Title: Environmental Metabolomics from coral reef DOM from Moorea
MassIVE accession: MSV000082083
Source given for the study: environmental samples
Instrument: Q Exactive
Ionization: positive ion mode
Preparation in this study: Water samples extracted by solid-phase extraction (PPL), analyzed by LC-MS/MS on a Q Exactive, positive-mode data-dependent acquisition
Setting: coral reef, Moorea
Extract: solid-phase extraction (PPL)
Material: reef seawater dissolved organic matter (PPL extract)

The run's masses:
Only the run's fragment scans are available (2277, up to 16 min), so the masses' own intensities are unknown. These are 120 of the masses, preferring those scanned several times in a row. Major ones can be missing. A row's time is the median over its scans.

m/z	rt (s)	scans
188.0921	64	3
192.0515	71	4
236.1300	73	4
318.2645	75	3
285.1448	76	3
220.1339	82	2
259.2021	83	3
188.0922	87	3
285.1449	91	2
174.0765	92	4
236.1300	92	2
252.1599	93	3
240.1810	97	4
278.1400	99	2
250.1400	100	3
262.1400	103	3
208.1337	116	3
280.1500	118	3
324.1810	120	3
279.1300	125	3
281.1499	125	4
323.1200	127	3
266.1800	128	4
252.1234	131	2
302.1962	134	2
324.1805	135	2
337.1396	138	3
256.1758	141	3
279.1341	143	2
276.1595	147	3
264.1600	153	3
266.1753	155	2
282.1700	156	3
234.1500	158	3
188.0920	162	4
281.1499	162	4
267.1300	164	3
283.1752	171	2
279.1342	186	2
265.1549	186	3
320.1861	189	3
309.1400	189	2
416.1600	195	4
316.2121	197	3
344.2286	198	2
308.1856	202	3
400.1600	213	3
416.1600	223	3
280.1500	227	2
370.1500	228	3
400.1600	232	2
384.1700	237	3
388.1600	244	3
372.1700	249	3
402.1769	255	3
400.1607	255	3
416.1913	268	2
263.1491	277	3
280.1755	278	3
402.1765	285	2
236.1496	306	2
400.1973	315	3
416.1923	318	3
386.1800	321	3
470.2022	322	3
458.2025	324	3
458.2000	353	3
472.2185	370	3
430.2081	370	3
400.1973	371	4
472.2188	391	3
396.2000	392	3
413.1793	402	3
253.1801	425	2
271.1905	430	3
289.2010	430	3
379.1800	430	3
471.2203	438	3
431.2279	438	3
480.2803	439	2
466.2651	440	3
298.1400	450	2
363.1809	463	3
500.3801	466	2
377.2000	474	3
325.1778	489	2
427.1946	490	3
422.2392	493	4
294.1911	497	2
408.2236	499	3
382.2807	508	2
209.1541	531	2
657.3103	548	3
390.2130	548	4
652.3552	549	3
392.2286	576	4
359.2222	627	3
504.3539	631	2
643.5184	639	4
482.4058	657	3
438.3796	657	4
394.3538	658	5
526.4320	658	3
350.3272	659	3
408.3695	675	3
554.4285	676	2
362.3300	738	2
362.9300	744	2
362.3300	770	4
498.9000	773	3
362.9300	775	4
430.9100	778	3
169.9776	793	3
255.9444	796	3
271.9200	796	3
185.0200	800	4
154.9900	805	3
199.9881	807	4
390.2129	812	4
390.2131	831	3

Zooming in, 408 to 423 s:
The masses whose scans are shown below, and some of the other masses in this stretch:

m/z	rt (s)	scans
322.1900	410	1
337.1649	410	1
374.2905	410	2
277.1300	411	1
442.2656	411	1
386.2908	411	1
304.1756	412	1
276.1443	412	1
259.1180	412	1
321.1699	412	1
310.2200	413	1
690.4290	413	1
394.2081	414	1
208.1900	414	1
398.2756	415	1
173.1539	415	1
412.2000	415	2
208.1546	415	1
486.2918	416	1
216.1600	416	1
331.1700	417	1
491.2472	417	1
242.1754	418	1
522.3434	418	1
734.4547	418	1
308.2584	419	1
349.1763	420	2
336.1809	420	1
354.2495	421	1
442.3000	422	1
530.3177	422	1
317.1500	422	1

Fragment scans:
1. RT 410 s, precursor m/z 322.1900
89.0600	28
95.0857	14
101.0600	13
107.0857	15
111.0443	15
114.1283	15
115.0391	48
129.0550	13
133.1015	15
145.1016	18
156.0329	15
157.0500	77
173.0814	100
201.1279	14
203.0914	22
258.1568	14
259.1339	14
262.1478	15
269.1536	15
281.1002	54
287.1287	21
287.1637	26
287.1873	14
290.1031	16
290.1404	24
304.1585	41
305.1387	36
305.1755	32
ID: Fragments with one fitting formula: 145.1016 C11H13+, 133.1015 C10H13+, 129.0550 C6H9O3+, 115.0391 C5H7O3+, 114.1283 C7H16N+, 111.0443 C6H7O2+, 107.0857 C8H11+, 101.0600 C5H9O2+, 95.0857 C7H11+, 89.0600 C4H9O2+. Formula: undetermined. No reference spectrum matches.

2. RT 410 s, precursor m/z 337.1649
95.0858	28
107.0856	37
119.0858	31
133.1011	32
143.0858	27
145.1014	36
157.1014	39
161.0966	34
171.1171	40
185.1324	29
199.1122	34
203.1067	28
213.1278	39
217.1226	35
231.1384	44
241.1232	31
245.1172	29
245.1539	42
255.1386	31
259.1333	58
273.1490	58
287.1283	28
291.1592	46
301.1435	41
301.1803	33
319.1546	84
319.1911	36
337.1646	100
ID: Ion formula C18H25O6+; adduct and structure open.
Peaks:
337.1646: precursor
319.1546: C18H23O5+ (H2O lost)
301.1435: C18H21O4+ (2 H2O lost)
291.1592: C17H23O4+ (CH2O2 lost)
287.1283: C17H19O4+
273.1490: C17H21O3+ (CH2O2 + H2O lost)
259.1333: C16H19O3+ (C2H6O3 lost)
255.1386: C17H19O2+
245.1539: C16H21O2+ (C2H4O4 lost)
245.1172: C15H17O3+ (C3H8O3 lost)
241.1232: C16H17O2+
231.1384: C15H19O2+ (C3H6O4 lost)
217.1226: C14H17O2+ (C4H8O4 lost)
213.1278: C15H17O+ (C3H8O5 lost)
203.1067: C13H15O2+ (C5H10O4 lost)
199.1122: C14H15O+ (C4H10O5 lost)
185.1324: C14H17+ (C4H8O6 lost)
171.1171: C13H15+ (C5H10O6 lost)
161.0966: C11H13O+ (C7H12O5 lost)
157.1014: C12H13+ (C6H12O6 lost)
145.1014: C11H13+ (C7H12O6 lost)
143.0858: C11H11+ (C7H14O6 lost)
133.1011: C10H13+
119.0858: C9H11+
107.0856: C8H11+
95.0858: C7H11+

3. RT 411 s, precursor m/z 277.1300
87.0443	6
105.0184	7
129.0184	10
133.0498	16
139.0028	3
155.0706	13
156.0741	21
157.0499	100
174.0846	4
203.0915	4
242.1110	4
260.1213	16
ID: Tentatively Triethyl citrate, CCOC(=O)CC(O)(CC(=O)OCC)C(=O)OCC or a related isomer (C12H20O7, [M+H]+).
Possible structures for C12H20O7 [M+H]+ (probability):
Triethyl citrate, CCOC(=O)CC(O)(CC(=O)OCC)C(=O)OCC 20%
other 80%
Peaks:
203.0915: C9H15O5+ (C3H6O2 lost)
157.0499: C7H9O4+ (C5H12O3 lost)
155.0706: C8H11O3+ (C4H10O4 lost)
133.0498: C5H9O4+ (C7H12O3 lost)
129.0184: C5H5O4+ (C7H16O3 lost)
105.0184: C3H5O4+ (C9H16O3 lost)
87.0443: C4H7O2+ (C8H14O5 lost)

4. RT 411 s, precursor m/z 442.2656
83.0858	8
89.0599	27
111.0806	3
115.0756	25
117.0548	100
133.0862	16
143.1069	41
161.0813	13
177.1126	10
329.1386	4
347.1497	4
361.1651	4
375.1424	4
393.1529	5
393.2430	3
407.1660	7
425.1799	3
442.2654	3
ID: Likely formula C19H36O10 ([M+NH4]+, ion C19H40NO10+).
Peaks:
442.2654: precursor
177.1126: C8H17O4+
161.0813: C7H13O4+
143.1069: C8H15O2+
133.0862: C6H13O3+
117.0548: C5H9O3+
115.0756: C6H11O2+
89.0599: C4H9O2+
83.0858: C6H11+

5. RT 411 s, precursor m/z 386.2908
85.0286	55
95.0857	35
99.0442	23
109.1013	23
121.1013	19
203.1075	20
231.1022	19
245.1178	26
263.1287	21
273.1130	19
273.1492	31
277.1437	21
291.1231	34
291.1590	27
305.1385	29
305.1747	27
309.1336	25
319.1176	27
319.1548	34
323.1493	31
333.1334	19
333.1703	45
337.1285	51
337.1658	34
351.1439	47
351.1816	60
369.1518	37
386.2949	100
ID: Fragments with one fitting formula: 121.1013 C9H13+, 109.1013 C8H13+, 99.0442 C5H7O2+, 95.0857 C7H11+, 85.0286 C4H5O2+. Formula: undetermined. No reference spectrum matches.

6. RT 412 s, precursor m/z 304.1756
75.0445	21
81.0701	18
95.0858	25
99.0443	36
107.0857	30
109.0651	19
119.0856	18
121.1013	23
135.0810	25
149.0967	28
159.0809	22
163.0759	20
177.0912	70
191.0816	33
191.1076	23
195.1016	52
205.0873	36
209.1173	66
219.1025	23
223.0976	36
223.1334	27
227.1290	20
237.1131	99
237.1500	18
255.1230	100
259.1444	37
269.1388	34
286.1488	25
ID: Likely formula C14H22O6 ([M+NH4]+, ion C14H26NO6+).
Peaks:
269.1388: C14H21O5+ (H2O + NH3 lost)
255.1230: C13H19O5+
237.1131: C13H17O4+
227.1290: C12H19O4+ (C2H7NO2 lost)
223.1334: C13H19O3+
223.0976: C12H15O4+
219.1025: C13H15O3+
209.1173: C12H17O3+
205.0873: C12H13O3+
195.1016: C11H15O3+
191.1076: C12H15O2+
177.0912: C11H13O2+
163.0759: C10H11O2+
159.0809: C11H11O+
149.0967: C10H13O+
135.0810: C9H11O+
121.1013: C9H13+ (C5H13NO6 lost)
119.0856: C9H11+
109.0651: C7H9O+ (C7H17NO5 lost)
107.0857: C8H11+ (C6H15NO6 lost)
99.0443: C5H7O2+
95.0858: C7H11+
81.0701: C6H9+
75.0445: C3H7O2+

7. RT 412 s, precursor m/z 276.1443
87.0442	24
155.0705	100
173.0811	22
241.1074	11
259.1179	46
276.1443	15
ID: Ion formula C12H22NO6+; adduct and structure open.
Peaks:
276.1443: precursor
259.1179: C12H19O6+ (NH3 lost)
241.1074: C12H17O5+ (H2O + NH3 lost)
173.0811: C8H13O4+ (C4H9NO2 lost)
155.0705: C8H11O3+ (C4H11NO3 lost)
87.0442: C4H7O2+ (C8H15NO4 lost)

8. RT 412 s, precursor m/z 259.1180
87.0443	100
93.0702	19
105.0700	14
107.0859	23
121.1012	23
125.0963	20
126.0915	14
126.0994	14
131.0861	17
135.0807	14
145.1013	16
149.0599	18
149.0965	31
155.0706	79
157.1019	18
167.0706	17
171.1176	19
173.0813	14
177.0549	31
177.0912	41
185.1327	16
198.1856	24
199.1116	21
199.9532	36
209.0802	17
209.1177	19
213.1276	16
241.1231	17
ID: Likely formula C12H18O6 ([M+H]+, ion C12H19O6+).
Peaks:
177.0912: C11H13O2+
177.0549: C10H9O3+
173.0813: C8H13O4+ (C4H6O2 lost)
167.0706: C9H11O3+ (C3H8O3 lost)
155.0706: C8H11O3+ (C4H8O3 lost)
149.0965: C10H13O+ (C2H6O5 lost)
149.0599: C9H9O2+
145.1013: C11H13+
135.0807: C9H11O+ (C3H8O5 lost)
131.0861: C10H11+
125.0963: C8H13O+ (C4H6O5 lost)
121.1012: C9H13+ (C3H6O6 lost)
107.0859: C8H11+ (C4H8O6 lost)
105.0700: C8H9+ (C4H10O6 lost)
93.0702: C7H9+ (C5H10O6 lost)
87.0443: C4H7O2+ (C8H12O4 lost)

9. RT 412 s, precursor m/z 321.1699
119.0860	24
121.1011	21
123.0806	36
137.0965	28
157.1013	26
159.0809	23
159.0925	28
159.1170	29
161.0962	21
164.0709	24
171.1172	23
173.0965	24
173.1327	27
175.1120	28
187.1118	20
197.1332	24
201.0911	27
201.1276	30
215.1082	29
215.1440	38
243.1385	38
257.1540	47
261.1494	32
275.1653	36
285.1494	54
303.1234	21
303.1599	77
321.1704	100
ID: Ion formula C18H25O5+; adduct and structure open.
Peaks:
321.1704: precursor
303.1599: C18H23O4+ (H2O lost)
285.1494: C18H21O3+ (2 H2O lost)
275.1653: C17H23O3+ (CH2O2 lost)
261.1494: C16H21O3+ (C2H4O2 lost)
257.1540: C17H21O2+ (CH2O2 + H2O lost)
243.1385: C16H19O2+ (C2H6O3 lost)
215.1440: C15H19O+ (C3H6O4 lost)
201.1276: C14H17O+ (C4H8O4 lost)
201.0911: C13H13O2+ (C5H12O3 lost)
197.1332: C15H17+ (C3H8O5 lost)
187.1118: C13H15O+ (C5H10O4 lost)
175.1120: C12H15O+ (C6H10O4 lost)
173.1327: C13H17+ (C5H8O5 lost)
173.0965: C12H13O+ (C6H12O4 lost)
171.1172: C13H15+ (C5H10O5 lost)
161.0962: C11H13O+ (C7H12O4 lost)
159.1170: C12H15+ (C6H10O5 lost)
159.0809: C11H11O+ (C7H14O4 lost)
157.1013: C12H13+ (C6H12O5 lost)
137.0965: C9H13O+ (C9H12O4 lost)
123.0806: C8H11O+ (C10H14O4 lost)
121.1011: C9H13+
119.0860: C9H11+

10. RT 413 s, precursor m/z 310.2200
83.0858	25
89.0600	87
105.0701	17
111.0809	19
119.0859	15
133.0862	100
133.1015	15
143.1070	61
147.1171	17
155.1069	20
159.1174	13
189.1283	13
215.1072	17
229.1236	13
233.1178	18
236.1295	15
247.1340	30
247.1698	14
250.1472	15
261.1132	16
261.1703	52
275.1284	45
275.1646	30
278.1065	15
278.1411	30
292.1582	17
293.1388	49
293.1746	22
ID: Fragments with one fitting formula: 147.1171 C11H15+, 133.1015 C10H13+, 119.0859 C9H11+, 111.0809 C7H11O+, 105.0701 C8H9+, 89.0600 C4H9O2+, 83.0858 C6H11+. Formula: undetermined. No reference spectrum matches.

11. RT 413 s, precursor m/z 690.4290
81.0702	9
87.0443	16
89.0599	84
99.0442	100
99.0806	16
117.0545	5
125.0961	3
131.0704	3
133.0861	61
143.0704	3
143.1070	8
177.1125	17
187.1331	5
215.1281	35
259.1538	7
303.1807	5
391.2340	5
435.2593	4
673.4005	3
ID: Likely formula C31H60O15 ([M+NH4]+, ion C31H64NO15+). Likely class: Organooxygen compounds.
Possible structures for C31H60O15 [M+NH4]+ (probability):
C#CCOCCOCCOCCOCCOCCOCCOCCOCCOCCOCCOCCOCCOCCOCCO 19%
C=CC(=O)OCCOCCOCCOCCOCCOCCOCCOCCOCCOCCOCCOCCOCCOCC 6%
other 75%
Peaks:
303.1807: C15H27O6+
259.1538: C13H23O5+
215.1281: C11H19O4+
187.1331: C10H19O3+
177.1125: C8H17O4+
143.1070: C8H15O2+
133.0861: C6H13O3+
117.0545: C5H9O3+
99.0806: C6H11O+
99.0442: C5H7O2+
89.0599: C4H9O2+
87.0443: C4H7O2+
81.0702: C6H9+

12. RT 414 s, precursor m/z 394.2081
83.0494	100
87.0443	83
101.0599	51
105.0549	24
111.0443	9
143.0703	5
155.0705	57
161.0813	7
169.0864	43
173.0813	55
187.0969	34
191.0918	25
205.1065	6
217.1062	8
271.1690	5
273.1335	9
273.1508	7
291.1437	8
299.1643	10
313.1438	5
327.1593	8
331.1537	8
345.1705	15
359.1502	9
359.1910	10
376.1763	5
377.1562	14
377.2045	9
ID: Likely formula C17H28O9 ([M+NH4]+, ion C17H32NO9+). Likely class: Carboxylic acids and derivatives.
Possible structures for C17H28O9 [M+NH4]+ (probability):
CCC(O)CC(=O)OC(C)CC(=O)OC(C)CC(=O)OC(C)CC(=O)O (in silico) 9%
COC(=O)CC(C)OC(=O)CC(C)OC(=O)CC(C)OC(=O)CC(C)O (in silico) 3%
other 88%
Peaks:
291.1437: C13H23O7+ (C4H9NO2 lost)
273.1335: C13H21O6+ (C4H11NO3 lost)
205.1065: C9H17O5+ (C8H15NO4 lost)
191.0918: C8H15O5+
187.0969: C9H15O4+
173.0813: C8H13O4+
169.0864: C9H13O3+
161.0813: C7H13O4+
155.0705: C8H11O3+
143.0703: C7H11O3+
111.0443: C6H7O2+
105.0549: C4H9O3+
101.0599: C5H9O2+
87.0443: C4H7O2+
83.0494: C5H7O+

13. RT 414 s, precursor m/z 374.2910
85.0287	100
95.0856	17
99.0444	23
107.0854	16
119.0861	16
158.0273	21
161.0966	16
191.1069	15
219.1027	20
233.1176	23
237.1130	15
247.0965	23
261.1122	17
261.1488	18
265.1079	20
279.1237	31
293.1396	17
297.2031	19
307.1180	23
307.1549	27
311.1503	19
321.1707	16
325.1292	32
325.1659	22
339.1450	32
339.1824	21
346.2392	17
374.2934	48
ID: Ion formula C20H40NO5+; adduct and structure open. A better scan would help confirm this.

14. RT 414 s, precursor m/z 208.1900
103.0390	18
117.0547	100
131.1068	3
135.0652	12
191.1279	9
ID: Best ion formula, uncertain: C10H26NO3+. A better scan would help confirm this. Some main peaks are unassigned, so the spectrum may be mixed.

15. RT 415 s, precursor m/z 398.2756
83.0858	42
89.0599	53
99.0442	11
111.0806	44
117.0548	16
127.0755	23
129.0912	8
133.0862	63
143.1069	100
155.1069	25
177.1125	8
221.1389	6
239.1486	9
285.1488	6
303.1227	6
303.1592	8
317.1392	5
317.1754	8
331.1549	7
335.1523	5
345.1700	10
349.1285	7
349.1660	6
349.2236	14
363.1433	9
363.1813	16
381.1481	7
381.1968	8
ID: Likely formula C18H36O8 ([M+NH4]+, ion C18H40NO8+).
Peaks:
349.2236: C17H33O7+
239.1486: C10H23O6+ (C8H17NO2 lost)
221.1389: C10H21O5+ (C8H19NO3 lost)
177.1125: C8H17O4+
155.1069: C9H15O2+
143.1069: C8H15O2+
133.0862: C6H13O3+
129.0912: C7H13O2+
127.0755: C7H11O2+
117.0548: C5H9O3+
111.0806: C7H11O+
99.0442: C5H7O2+
89.0599: C4H9O2+
83.0858: C6H11+

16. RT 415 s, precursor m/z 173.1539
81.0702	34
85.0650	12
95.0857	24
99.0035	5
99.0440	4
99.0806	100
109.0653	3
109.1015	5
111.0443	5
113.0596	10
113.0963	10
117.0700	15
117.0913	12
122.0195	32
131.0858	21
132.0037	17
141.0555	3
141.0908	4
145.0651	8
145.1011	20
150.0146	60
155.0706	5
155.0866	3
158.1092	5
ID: Likely formula C10H20O2 ([M+H]+, ion C10H21O2+).
Peaks:
117.0913: C6H13O2+ (C4H8 lost)
113.0963: C7H13O+ (C3H8O lost)
109.1015: C8H13+
99.0806: C6H11O+ (C4H10O lost)
95.0857: C7H11+
85.0650: C5H9O+ (C5H12O lost)
81.0702: C6H9+

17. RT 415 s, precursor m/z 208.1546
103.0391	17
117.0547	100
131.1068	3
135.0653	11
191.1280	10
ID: Likely formula C9H18O4 ([M+NH4]+, ion C9H22NO4+). Some main peaks are unassigned, so the spectrum may be mixed.

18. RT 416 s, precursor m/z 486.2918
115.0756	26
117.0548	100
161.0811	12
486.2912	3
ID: Likely formula C21H40O11 ([M+NH4]+, ion C21H44NO11+). Likely class: Carboxylic acids and derivatives.
Possible structures (probability):
C=COCCOCCOCCOCCOCCOCCOCCOCCOCC(=O)OC as [M+NH4]+ 50%
COC(=O)COCCOCCOCCOCCOCCOCCOCCOCCOCCN as [M+H]+ 5%
other 45%
Peaks:
486.2912: precursor
161.0811: C7H13O4+
117.0548: C5H9O3+
115.0756: C6H11O2+

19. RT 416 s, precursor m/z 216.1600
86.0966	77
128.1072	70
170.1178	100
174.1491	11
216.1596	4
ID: C11H21NO3, seen as [M+H]+; assigned to Ethyl 3-(N-butylacetamido)propionate, CCCCN(CCC(=O)OCC)C(C)=O. Likely class: Carboxylic acids and derivatives.
Possible structures for C11H21NO3 [M+H]+ (probability):
Ethyl 3-(N-butylacetamido)propionate, CCCCN(CCC(=O)OCC)C(C)=O 96%
other 4%
Peaks:
216.1596: precursor
174.1491: C9H20NO2+ (C2H2O lost)
170.1178: C9H16NO2+ (C2H6O lost)
128.1072: C7H14NO+ from *CN(CCCC)C(C)=O
86.0966: C5H12N+ (C6H10O3 lost)

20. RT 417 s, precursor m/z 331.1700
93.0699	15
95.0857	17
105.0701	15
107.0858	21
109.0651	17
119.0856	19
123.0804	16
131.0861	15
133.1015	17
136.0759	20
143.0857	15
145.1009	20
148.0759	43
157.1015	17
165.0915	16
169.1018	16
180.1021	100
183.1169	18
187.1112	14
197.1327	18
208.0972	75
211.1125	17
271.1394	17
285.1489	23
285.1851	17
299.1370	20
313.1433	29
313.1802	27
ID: Fragments with one fitting formula: 169.1018 C13H13+, 165.0915 C10H13O2+, 157.1015 C12H13+, 145.1009 C11H13+, 143.0857 C11H11+, 136.0759 C8H10NO+, 133.1015 C10H13+, 131.0861 C10H11+, 123.0804 C8H11O+, 119.0856 C9H11+, 109.0651 C7H9O+, 107.0858 C8H11+, 105.0701 C8H9+, 95.0857 C7H11+, 93.0699 C7H9+. Formula: undetermined. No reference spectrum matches.

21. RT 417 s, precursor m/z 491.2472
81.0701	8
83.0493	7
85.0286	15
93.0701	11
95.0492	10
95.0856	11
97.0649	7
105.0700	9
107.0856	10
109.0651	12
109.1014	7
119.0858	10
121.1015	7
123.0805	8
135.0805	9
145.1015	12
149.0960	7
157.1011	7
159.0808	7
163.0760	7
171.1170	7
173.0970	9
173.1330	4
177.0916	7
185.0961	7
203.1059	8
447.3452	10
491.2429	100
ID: Appears at about the same time as scan 18, and the two masses fit one molecule, C21H40O11, as [M+NH4]+ there and [M+Na]+ here. From this scan alone: Fragments with one fitting formula: 173.1330 C13H17+, 171.1170 C13H15+, 157.1011 C12H13+, 145.1015 C11H13+, 135.0805 C9H11O+, 123.0805 C8H11O+, 121.1015 C9H13+, 119.0858 C9H11+, 109.1014 C8H13+, 109.0651 C7H9O+, 107.0856 C8H11+, 105.0700 C8H9+, 97.0649 C6H9O+, 95.0856 C7H11+, 95.0492 C6H7O+, 93.0701 C7H9+, 85.0286 C4H5O2+, 83.0493 C5H7O+, 81.0701 C6H9+. Tentative formulas, best first: C27H39O6S+, score 0.18; C21H40NaO11+, score 0.15. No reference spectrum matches.

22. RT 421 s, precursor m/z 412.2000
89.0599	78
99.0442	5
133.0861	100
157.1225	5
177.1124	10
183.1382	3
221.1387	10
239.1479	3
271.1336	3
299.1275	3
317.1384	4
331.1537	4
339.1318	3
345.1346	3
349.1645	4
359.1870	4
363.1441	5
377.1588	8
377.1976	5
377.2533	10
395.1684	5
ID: Fragments with one fitting formula: 157.1225 C9H17O2+, 133.0861 C6H13O3+, 99.0442 C5H7O2+, 89.0599 C4H9O2+. Formula: undetermined. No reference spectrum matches.

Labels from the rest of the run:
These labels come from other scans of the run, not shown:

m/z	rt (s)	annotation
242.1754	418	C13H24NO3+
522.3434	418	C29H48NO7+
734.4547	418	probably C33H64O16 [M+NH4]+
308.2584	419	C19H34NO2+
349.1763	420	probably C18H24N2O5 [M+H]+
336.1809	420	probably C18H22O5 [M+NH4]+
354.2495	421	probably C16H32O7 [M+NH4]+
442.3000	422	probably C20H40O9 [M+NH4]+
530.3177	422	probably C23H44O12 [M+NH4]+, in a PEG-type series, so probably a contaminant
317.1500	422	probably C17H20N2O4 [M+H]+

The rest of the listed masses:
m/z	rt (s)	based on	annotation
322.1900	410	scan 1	unassigned
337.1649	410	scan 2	C18H25O6+
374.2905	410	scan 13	probably C20H40NO5+
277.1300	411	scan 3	tentatively Triethyl citrate or an isomer, C12H20O7 [M+H]+, usually a lab contaminant
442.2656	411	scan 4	probably C19H36O10 [M+NH4]+, in a PEG-type series, so probably a contaminant
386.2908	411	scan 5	unassigned
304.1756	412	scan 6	probably C14H22O6 [M+NH4]+
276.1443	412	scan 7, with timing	probably [M+NH4]+ of the molecule that gives 259.1180 (C12H18O6)
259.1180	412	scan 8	probably C12H18O6 [M+H]+
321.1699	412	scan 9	C18H25O5+
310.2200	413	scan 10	unassigned
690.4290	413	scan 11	probably C31H60O15 [M+NH4]+
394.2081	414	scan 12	probably C17H28O9 [M+NH4]+
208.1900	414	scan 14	tentatively C10H26NO3+ (the spectrum may be mixed)
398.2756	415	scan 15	probably C18H36O8 [M+NH4]+
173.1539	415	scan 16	probably C10H20O2 [M+H]+
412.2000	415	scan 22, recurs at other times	unassigned (perhaps background, or a peak's tail)
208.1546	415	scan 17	probably C9H18O4 [M+NH4]+ (the spectrum may be mixed)
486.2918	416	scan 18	probably C21H40O11 [M+NH4]+, in a PEG-type series, so probably a contaminant
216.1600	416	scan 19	Ethyl 3-(N-butylacetamido)propionate, C11H21NO3 [M+H]+
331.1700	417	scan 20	unassigned
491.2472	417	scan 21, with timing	probably [M+Na]+ of the molecule that gives 486.2918 (C21H40O11), in a PEG-type series, so probably a contaminant

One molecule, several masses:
- At 412 s, 2 masses probably come from one molecule, C12H18O6: 259.1180 [M+H]+ and 276.1443 [M+NH4]+.
- At 416 s, 2 masses probably come from one molecule, C21H40O11, in a PEG-type series, so probably a contaminant: 486.2918 [M+NH4]+ and 491.2472 [M+Na]+.